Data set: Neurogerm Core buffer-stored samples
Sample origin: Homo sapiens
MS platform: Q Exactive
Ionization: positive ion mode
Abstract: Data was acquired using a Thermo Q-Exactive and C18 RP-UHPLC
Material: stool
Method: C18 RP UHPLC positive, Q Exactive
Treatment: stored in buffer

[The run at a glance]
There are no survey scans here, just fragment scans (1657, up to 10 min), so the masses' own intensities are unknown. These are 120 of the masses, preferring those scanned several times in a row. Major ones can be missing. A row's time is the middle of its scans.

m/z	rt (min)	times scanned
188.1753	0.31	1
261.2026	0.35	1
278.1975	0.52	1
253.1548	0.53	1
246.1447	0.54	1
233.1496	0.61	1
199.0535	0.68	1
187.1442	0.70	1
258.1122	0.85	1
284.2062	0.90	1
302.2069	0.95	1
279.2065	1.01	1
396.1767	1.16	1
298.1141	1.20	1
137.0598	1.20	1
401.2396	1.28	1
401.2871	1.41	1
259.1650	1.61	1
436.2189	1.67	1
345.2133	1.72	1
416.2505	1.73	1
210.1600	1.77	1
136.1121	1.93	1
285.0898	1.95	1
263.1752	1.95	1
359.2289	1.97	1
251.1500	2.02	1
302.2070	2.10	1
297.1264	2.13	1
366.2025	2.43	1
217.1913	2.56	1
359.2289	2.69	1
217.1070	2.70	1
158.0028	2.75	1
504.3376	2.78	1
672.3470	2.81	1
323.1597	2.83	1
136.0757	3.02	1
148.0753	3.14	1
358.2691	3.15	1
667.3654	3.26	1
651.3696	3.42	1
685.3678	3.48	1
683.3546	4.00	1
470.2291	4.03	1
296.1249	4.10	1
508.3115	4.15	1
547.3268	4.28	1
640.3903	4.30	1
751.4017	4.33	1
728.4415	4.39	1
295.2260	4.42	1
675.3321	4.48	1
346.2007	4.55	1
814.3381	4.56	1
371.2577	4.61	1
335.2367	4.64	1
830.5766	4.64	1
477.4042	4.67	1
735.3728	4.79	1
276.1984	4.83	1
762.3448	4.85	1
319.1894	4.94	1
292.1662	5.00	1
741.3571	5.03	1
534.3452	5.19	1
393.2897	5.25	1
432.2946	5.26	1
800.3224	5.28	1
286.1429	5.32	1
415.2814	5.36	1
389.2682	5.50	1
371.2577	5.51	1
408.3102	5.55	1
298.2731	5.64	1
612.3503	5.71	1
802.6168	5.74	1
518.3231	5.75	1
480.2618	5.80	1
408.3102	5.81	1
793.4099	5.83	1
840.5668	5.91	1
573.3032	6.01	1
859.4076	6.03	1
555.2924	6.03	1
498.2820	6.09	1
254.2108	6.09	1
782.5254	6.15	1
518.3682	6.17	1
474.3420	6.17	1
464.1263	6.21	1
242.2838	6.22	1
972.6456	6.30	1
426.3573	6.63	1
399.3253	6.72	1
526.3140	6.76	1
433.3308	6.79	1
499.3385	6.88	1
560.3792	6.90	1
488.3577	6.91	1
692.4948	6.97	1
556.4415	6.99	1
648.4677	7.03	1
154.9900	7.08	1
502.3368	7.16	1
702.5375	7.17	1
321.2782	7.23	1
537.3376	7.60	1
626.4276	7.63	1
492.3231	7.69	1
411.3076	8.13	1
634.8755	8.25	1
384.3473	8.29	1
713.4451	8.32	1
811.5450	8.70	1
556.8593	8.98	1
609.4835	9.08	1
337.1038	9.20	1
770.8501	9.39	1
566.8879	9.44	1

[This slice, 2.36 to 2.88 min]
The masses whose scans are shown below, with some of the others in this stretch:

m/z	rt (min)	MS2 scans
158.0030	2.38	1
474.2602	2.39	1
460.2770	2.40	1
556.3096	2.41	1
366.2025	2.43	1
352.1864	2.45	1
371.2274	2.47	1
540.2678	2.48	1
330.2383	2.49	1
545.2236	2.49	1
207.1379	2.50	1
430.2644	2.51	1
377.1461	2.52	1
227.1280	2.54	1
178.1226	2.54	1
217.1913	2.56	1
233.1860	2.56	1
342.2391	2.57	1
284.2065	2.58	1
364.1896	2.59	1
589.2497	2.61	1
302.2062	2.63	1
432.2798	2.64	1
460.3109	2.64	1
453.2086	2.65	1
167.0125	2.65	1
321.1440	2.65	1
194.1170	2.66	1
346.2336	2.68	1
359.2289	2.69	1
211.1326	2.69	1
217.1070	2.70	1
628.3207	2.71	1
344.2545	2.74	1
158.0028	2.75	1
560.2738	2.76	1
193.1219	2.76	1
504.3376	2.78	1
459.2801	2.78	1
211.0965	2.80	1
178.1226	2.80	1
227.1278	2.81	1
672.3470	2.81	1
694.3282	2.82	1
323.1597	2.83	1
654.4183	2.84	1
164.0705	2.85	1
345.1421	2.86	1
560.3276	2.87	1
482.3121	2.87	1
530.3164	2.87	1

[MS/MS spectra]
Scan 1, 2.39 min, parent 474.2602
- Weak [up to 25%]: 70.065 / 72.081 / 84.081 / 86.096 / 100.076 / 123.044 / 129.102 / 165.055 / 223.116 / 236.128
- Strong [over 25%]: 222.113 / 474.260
Fragment formulas: 236.128 C13H18NO3+, 222.113 C12H16NO3+, 165.055 C9H9O3+, 123.044 C7H7O2+, 86.096 C5H12N+, 72.081 C4H10N+. Likely Di-dihydrocaffeoyl spermidine, O=C(CCc1ccc(O)c(O)c1)NCCCCNCCCNC(=O)CCc1ccc(O)c(O)c1 (C25H35N3O6, [M+H]+). (p = 0.81).
Chance of each structure for C25H35N3O6 [M+H]+:
  Di-dihydrocaffeoyl spermidine, O=C(CCc1ccc(O)c(O)c1)NCCCCNCCCNC(=O)CCc1ccc(O)c(O)c1 81%
  NCCCCN(CCCNC(=O)CCc1ccc(O)c(O)c1)C(=O)CCc1ccc(O)c(O)c1 6%
  NCCCNCCCCN(C(=O)CCc1ccc(O)c(O)c1)C(=O)CCc1ccc(O)c(O)c1 3%
  NCCCN(CCCCNC(=O)CCc1ccc(O)c(O)c1)C(=O)CCc1ccc(O)c(O)c1 3%
  none of these 7%

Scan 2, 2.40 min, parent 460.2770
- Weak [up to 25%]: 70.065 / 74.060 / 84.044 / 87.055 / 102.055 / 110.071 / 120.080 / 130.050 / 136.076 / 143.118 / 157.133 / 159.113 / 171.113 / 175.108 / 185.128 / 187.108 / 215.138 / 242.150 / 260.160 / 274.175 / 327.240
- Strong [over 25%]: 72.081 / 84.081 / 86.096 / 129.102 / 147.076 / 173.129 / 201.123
Ion C20H38N5O7+, likely [M+H]+ of C20H37N5O7; structure open. A better scan would help confirm this. (p = 0.91)

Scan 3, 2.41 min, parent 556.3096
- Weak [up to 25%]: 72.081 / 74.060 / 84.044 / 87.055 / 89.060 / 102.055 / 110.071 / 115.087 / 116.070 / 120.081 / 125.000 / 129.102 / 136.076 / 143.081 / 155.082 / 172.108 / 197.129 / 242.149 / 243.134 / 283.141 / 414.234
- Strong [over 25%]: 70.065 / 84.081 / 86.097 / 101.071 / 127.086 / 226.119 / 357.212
Ion C24H42N7O8+, likely [M+H]+ of C24H41N7O8; structure open. A better scan would help confirm this. (p = 0.72)

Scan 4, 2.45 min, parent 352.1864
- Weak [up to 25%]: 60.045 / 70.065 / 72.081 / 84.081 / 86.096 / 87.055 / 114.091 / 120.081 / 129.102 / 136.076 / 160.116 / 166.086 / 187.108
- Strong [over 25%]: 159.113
Tentatively Val-Ser-Phe, CC(C)C(N)C(=O)NC(CO)C(=O)NC(Cc1ccccc1)C(=O)O or a related isomer (C17H25N3O5, [M+H]+). (p = 0.68)

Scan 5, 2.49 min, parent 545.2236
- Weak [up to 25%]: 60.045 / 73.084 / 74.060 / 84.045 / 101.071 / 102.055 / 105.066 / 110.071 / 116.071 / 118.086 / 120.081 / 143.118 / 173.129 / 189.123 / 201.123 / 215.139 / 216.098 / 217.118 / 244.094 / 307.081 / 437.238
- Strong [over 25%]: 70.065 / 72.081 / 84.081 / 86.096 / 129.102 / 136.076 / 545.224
Fragments with one fitting formula: 129.102 C6H13N2O+, 86.096 C5H12N+, 84.081 C5H10N+, 72.081 C4H10N+, 70.065 C4H8N+. Often a marker: 86.096 (leucine or isoleucine immonium), 84.081 (lysine or pipecolate immonium), 70.065 (proline immonium); isomers are possible.

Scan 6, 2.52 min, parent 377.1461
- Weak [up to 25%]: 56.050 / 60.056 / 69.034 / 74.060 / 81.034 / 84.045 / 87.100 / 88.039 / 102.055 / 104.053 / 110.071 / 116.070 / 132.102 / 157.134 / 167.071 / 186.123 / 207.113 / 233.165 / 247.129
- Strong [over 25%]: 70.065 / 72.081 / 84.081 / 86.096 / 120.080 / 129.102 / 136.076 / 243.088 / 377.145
Tentatively Riboflavin, Cc1cc2nc3c(=O)[nH]c(=O)nc-3n(CC(O)C(O)C(O)CO)c2cc1C (C17H20N4O6, [M+H]+). (p = 0.69). Class: Pteridines and derivatives.
Chance of each structure for C17H20N4O6 [M+H]+:
  Riboflavin, Cc1cc2nc3c(=O)[nH]c(=O)nc-3n(CC(O)C(O)C(O)CO)c2cc1C 69%
  Cc1cccc2c1nc1c(=O)n(C)c(=O)nc-1n2CC(O)C(O)C(O)CO 6%
  Cc1cc2nc3[nH]c(=O)n(CC(O)C(O)C(O)CO)c(=O)c3nc2cc1C 6%
  Cc1cc2nc(-c3nnco3)c(=O)n(CC(O)C(O)C(O)CO)c2cc1C 6%
  none of these 13%

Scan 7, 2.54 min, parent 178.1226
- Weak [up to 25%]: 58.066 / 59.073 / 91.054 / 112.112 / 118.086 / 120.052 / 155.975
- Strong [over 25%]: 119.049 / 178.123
The ion is C11H16NO+. (p = 1.00).
Chance of each structure for C11H16NO [M]+:
  (3-formylphenyl)methyl-trimethylazanium, C[N+](C)(C)Cc1cccc(C=O)c1 34%
  (2-formylphenyl)methyl-trimethylazanium, C[N+](C)(C)Cc1ccccc1C=O 27%
  trimethyl(phenacyl)azanium, C[N+](C)(C)CC(=O)c1ccccc1 16%
  (4-formylphenyl)methyl-trimethylazanium, C[N+](C)(C)Cc1ccc(C=O)cc1 4%
  none of these 19%

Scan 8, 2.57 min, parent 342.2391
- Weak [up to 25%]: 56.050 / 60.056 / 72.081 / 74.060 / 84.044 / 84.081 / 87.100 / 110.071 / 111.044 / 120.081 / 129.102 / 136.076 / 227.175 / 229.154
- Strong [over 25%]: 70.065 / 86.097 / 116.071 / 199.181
Tentatively Ile-Ile-Pro, CCC(C)C(N)C(=O)NC(C(=O)N1CCCC1C(=O)O)C(C)CC or a related isomer (C17H31N3O4, [M+H]+). (p = 0.52).
Chance of each structure for C17H31N3O4 [M+H]+:
  Ile-Ile-Pro, CCC(C)C(N)C(=O)NC(C(=O)N1CCCC1C(=O)O)C(C)CC 25%
  Ile-Leu-Pro, CCC(C)C(N)C(=O)NC(CC(C)C)C(=O)N1CCCC1C(=O)O 8%
  Leu-Ile-Pro, CCC(C)C(NC(=O)C(N)CC(C)C)C(=O)N1CCCC1C(=O)O 5%
  Leu-Leu-Pro, CC(C)CC(N)C(=O)NC(CC(C)C)C(=O)N1CCCC1C(=O)O 5%
  none of these 57%

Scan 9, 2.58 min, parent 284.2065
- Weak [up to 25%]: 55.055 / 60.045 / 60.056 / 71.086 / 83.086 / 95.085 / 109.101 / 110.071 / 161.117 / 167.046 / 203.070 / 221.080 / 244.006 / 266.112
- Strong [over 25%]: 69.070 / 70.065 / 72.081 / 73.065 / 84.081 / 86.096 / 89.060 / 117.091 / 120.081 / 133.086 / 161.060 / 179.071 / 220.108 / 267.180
Precursor loses NH3 to 267.180. The ion is C12H30NO6+. A better scan would help confirm this. (p = 0.98)

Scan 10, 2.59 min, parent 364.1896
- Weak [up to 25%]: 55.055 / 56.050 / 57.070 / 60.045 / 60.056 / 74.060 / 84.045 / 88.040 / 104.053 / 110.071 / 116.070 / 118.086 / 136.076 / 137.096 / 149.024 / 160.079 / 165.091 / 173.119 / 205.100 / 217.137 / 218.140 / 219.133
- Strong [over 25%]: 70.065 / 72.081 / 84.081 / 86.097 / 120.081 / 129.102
Fragments with one fitting formula: 129.102 C6H13N2O+, 120.081 C8H10N+, 86.097 C5H12N+, 84.081 C5H10N+, 72.081 C4H10N+. Often a marker: 120.081 (phenylalanine immonium), 86.097 (leucine or isoleucine immonium), 84.081 (lysine or pipecolate immonium); isomers are possible. Ranked ion formulas (unconfirmed): C15H30N3O5S+ 0.37.

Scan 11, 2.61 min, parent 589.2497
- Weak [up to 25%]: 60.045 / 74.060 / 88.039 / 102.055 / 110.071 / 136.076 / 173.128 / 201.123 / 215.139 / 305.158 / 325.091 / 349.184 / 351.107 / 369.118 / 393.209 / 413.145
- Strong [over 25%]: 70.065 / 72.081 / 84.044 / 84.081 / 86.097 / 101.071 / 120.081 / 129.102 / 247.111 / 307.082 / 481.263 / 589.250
Fragments with one fitting formula: 101.071 C4H9N2O+, 86.097 C5H12N+, 84.081 C5H10N+, 72.081 C4H10N+, 70.065 C4H8N+. Often a marker: 86.097 (leucine or isoleucine immonium), 84.081 (lysine or pipecolate immonium), 70.065 (proline immonium); isomers are possible. Ranked ion formulas (unconfirmed): C28H37N4O10+ 0.09.

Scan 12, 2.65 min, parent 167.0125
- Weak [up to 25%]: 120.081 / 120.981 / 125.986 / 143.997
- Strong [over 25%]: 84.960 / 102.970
Reads as inorganic or metal-containing ion. (p = 0.80)

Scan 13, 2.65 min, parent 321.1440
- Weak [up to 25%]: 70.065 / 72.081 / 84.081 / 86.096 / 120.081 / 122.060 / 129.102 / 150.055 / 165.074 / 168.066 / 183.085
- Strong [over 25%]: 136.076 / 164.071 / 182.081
Ion C16H21N2O5+, likely [M+H]+ of C16H20N2O5; structure open. A better scan would help confirm this. (p = 0.85).
Chance of each structure for C16H20N2O5 [M+H]+:
  CC(=O)NC(Cc1ccc(O)cc1)C(=O)N1CCCC1C(=O)O (in silico) 5%
  O=C(O)C(Cc1ccccc1)NCC(=O)N1CCCC1C(=O)O (in silico) 5%
  Z-ala-pro-oh, CC(NC(=O)OCc1ccccc1)C(=O)N1CCCC1C(=O)O 3%
  none of these 87%

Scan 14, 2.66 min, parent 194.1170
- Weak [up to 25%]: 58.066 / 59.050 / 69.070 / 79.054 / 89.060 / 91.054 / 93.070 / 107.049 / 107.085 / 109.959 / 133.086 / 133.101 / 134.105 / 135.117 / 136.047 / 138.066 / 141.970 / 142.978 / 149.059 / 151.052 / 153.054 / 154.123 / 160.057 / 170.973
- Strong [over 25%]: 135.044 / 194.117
Fragments: 135.117 C10H15+, 135.044 C8H7O2+, 133.101 C10H13+, 58.066 C3H8N+. The ion is C11H16NO2+. (p = 1.00).
Chance of each structure for C11H16NO2 [M]+:
  (4-carboxyphenyl)methyl-trimethylazanium, C[N+](C)(C)Cc1ccc(C(=O)O)cc1 15%
  none of these 85%

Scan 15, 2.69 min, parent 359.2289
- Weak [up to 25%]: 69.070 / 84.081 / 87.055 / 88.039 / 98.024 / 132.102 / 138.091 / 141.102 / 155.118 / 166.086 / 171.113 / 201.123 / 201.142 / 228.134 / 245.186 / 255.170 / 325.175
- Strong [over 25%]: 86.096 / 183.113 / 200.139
Tentatively Asn-Leu-Ile, CCC(C)C(NC(=O)C(CC(C)C)NC(=O)C(N)CC(N)=O)C(=O)O or a related isomer (C16H30N4O5, [M+H]+). (p = 0.52)

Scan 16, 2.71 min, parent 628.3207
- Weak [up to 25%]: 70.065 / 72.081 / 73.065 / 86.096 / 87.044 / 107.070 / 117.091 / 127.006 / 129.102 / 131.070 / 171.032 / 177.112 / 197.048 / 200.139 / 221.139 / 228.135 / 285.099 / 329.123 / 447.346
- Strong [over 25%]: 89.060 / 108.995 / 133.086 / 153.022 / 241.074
Fragments with one fitting formula: 133.086 C6H13O3+, 89.060 C4H9O2+, 87.044 C4H7O2+, 86.096 C5H12N+. Often a marker: 133.086 (polyethylene glycol unit), 89.060 (polyethylene glycol unit); isomers are possible.

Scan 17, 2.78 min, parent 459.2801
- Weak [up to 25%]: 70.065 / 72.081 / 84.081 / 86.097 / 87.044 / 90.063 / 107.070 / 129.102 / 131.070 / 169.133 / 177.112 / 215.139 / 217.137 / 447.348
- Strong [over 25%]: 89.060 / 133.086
Fragments with one fitting formula: 133.086 C6H13O3+, 89.060 C4H9O2+, 86.097 C5H12N+, 72.081 C4H10N+, 70.065 C4H8N+. Often a marker: 133.086 (polyethylene glycol unit), 89.060 (polyethylene glycol unit), 86.097 (leucine or isoleucine immonium); isomers are possible.

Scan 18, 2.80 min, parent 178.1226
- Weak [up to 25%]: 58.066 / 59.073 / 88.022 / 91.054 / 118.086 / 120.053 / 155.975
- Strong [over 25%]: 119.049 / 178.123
The ion is C11H16NO+. (p = 1.00).
Chance of each structure for C11H16NO [M]+:
  (3-formylphenyl)methyl-trimethylazanium, C[N+](C)(C)Cc1cccc(C=O)c1 34%
  (2-formylphenyl)methyl-trimethylazanium, C[N+](C)(C)Cc1ccccc1C=O 27%
  trimethyl(phenacyl)azanium, C[N+](C)(C)CC(=O)c1ccccc1 16%
  (4-formylphenyl)methyl-trimethylazanium, C[N+](C)(C)Cc1ccc(C=O)cc1 4%
  none of these 19%

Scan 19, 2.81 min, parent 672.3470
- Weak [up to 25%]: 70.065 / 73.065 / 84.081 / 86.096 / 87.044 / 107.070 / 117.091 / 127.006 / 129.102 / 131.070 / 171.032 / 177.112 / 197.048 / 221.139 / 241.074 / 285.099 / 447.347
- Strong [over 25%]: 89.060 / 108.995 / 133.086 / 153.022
Fragment formulas: 153.022 C4H9O4S+, 133.086 C6H13O3+, 108.995 C2H5O3S+, 89.060 C4H9O2+. Ion C26H58NO16S+, likely [M+NH4]+ of C26H54O16S; structure open. (p = 0.89).
Chance of each structure for C26H54O16S [M+NH4]+:
  O=S(=O)(O)CCOCCOCCOCCOCCOCCOCCOCCOCCOCCOCCOCCOCCO (in silico) 16%
  none of these 84%

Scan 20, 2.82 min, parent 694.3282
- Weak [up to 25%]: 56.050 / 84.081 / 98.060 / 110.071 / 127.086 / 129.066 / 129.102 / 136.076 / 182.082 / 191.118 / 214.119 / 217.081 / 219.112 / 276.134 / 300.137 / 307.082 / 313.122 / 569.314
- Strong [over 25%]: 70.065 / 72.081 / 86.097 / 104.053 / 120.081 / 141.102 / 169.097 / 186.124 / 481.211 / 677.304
Precursor loses NH3 to 677.304. Tentative composition C26H57NNaO16S+. This ion alone may not settle the call. (p = 0.87)

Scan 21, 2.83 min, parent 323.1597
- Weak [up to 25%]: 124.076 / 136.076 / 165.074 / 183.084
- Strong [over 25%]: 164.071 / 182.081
Tentative composition C16H23N2O5+. (p = 0.51)

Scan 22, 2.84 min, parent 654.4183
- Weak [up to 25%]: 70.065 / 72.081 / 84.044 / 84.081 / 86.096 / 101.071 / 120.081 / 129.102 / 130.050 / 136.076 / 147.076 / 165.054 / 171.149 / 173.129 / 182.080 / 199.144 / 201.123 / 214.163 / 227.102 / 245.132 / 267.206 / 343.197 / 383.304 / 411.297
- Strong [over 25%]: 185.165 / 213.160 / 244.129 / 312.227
Fragments with one fitting formula: 173.129 C8H17N2O2+, 147.076 C5H11N2O3+, 86.096 C5H12N+, 72.081 C4H10N+, 70.065 C4H8N+. Often a marker: 70.065 (proline immonium); isomers are possible.

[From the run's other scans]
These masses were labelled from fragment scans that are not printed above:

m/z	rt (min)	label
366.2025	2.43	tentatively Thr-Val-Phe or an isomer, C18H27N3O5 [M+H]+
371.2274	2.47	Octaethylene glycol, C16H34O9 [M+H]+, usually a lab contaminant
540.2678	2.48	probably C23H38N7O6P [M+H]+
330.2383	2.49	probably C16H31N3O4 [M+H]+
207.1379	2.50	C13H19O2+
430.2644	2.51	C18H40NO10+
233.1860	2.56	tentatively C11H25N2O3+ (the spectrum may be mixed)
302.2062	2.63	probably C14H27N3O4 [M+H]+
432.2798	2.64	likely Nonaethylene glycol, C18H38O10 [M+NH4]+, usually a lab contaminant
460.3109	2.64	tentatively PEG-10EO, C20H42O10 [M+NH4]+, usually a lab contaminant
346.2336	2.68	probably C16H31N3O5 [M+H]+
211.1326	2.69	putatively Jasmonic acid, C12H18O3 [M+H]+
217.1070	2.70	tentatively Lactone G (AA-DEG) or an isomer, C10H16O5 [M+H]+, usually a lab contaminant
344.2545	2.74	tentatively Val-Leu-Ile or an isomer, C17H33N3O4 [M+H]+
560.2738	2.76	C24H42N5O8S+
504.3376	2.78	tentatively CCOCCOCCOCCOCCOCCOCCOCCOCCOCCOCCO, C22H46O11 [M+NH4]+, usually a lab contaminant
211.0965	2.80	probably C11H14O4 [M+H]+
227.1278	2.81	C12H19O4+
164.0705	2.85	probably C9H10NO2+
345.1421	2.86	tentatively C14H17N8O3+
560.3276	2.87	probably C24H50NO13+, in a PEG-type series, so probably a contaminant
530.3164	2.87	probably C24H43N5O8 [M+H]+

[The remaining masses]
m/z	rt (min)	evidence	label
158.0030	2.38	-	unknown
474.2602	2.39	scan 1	likely Di-dihydrocaffeoyl spermidine, C25H35N3O6 [M+H]+
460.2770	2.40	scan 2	probably C20H37N5O7 [M+H]+
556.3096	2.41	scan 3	probably C24H41N7O8 [M+H]+
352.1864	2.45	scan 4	tentatively Val-Ser-Phe or an isomer, C17H25N3O5 [M+H]+
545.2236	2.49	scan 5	unknown
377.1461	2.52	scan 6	tentatively Riboflavin, C17H20N4O6 [M+H]+
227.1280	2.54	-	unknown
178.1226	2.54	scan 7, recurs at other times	C11H16NO+ (perhaps background, or a peak's tail)
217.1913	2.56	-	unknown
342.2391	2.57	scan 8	tentatively Ile-Ile-Pro or an isomer, C17H31N3O4 [M+H]+
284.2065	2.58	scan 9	probably C12H30NO6+
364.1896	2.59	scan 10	unknown
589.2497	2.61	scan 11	unknown
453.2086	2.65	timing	probably [M+K]+ of the molecule that gives 432.2798 (likely Nonaethylene glycol), usually a lab contaminant
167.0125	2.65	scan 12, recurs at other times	probably an inorganic or metal-containing ion (perhaps background, or a peak's tail)
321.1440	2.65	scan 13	probably C16H20N2O5 [M+H]+
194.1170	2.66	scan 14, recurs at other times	C11H16NO2+ (perhaps background, or a peak's tail)
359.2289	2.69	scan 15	tentatively Asn-Leu-Ile or an isomer, C16H30N4O5 [M+H]+
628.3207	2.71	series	probably a PEG-type polymer or detergent, in a series with steps of C2H4O
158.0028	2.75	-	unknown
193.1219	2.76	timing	probably [M+H-H2O]+ of the molecule that gives 211.1326 (putatively Jasmonic acid)
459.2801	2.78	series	probably a PEG-type polymer or detergent, in a series with steps of C2H4O
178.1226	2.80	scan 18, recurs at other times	C11H16NO+ (perhaps background, or a peak's tail)
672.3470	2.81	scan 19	probably C26H54O16S [M+NH4]+, in a PEG-type series, so probably a contaminant
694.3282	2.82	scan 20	tentatively C26H57NNaO16S+
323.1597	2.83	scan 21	tentatively C16H23N2O5+
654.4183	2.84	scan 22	unknown
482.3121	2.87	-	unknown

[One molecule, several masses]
- At 2.64 min, 2 masses probably come from one molecule, likely Nonaethylene glycol (C18H38O10), usually a lab contaminant: 432.2798 [M+NH4]+ and 453.2086 [M+K]+.
- At 2.69 min, 2 masses probably come from one molecule, putatively Jasmonic acid (C12H18O3): 211.1326 [M+H]+ and 193.1219 [M+H-H2O]+.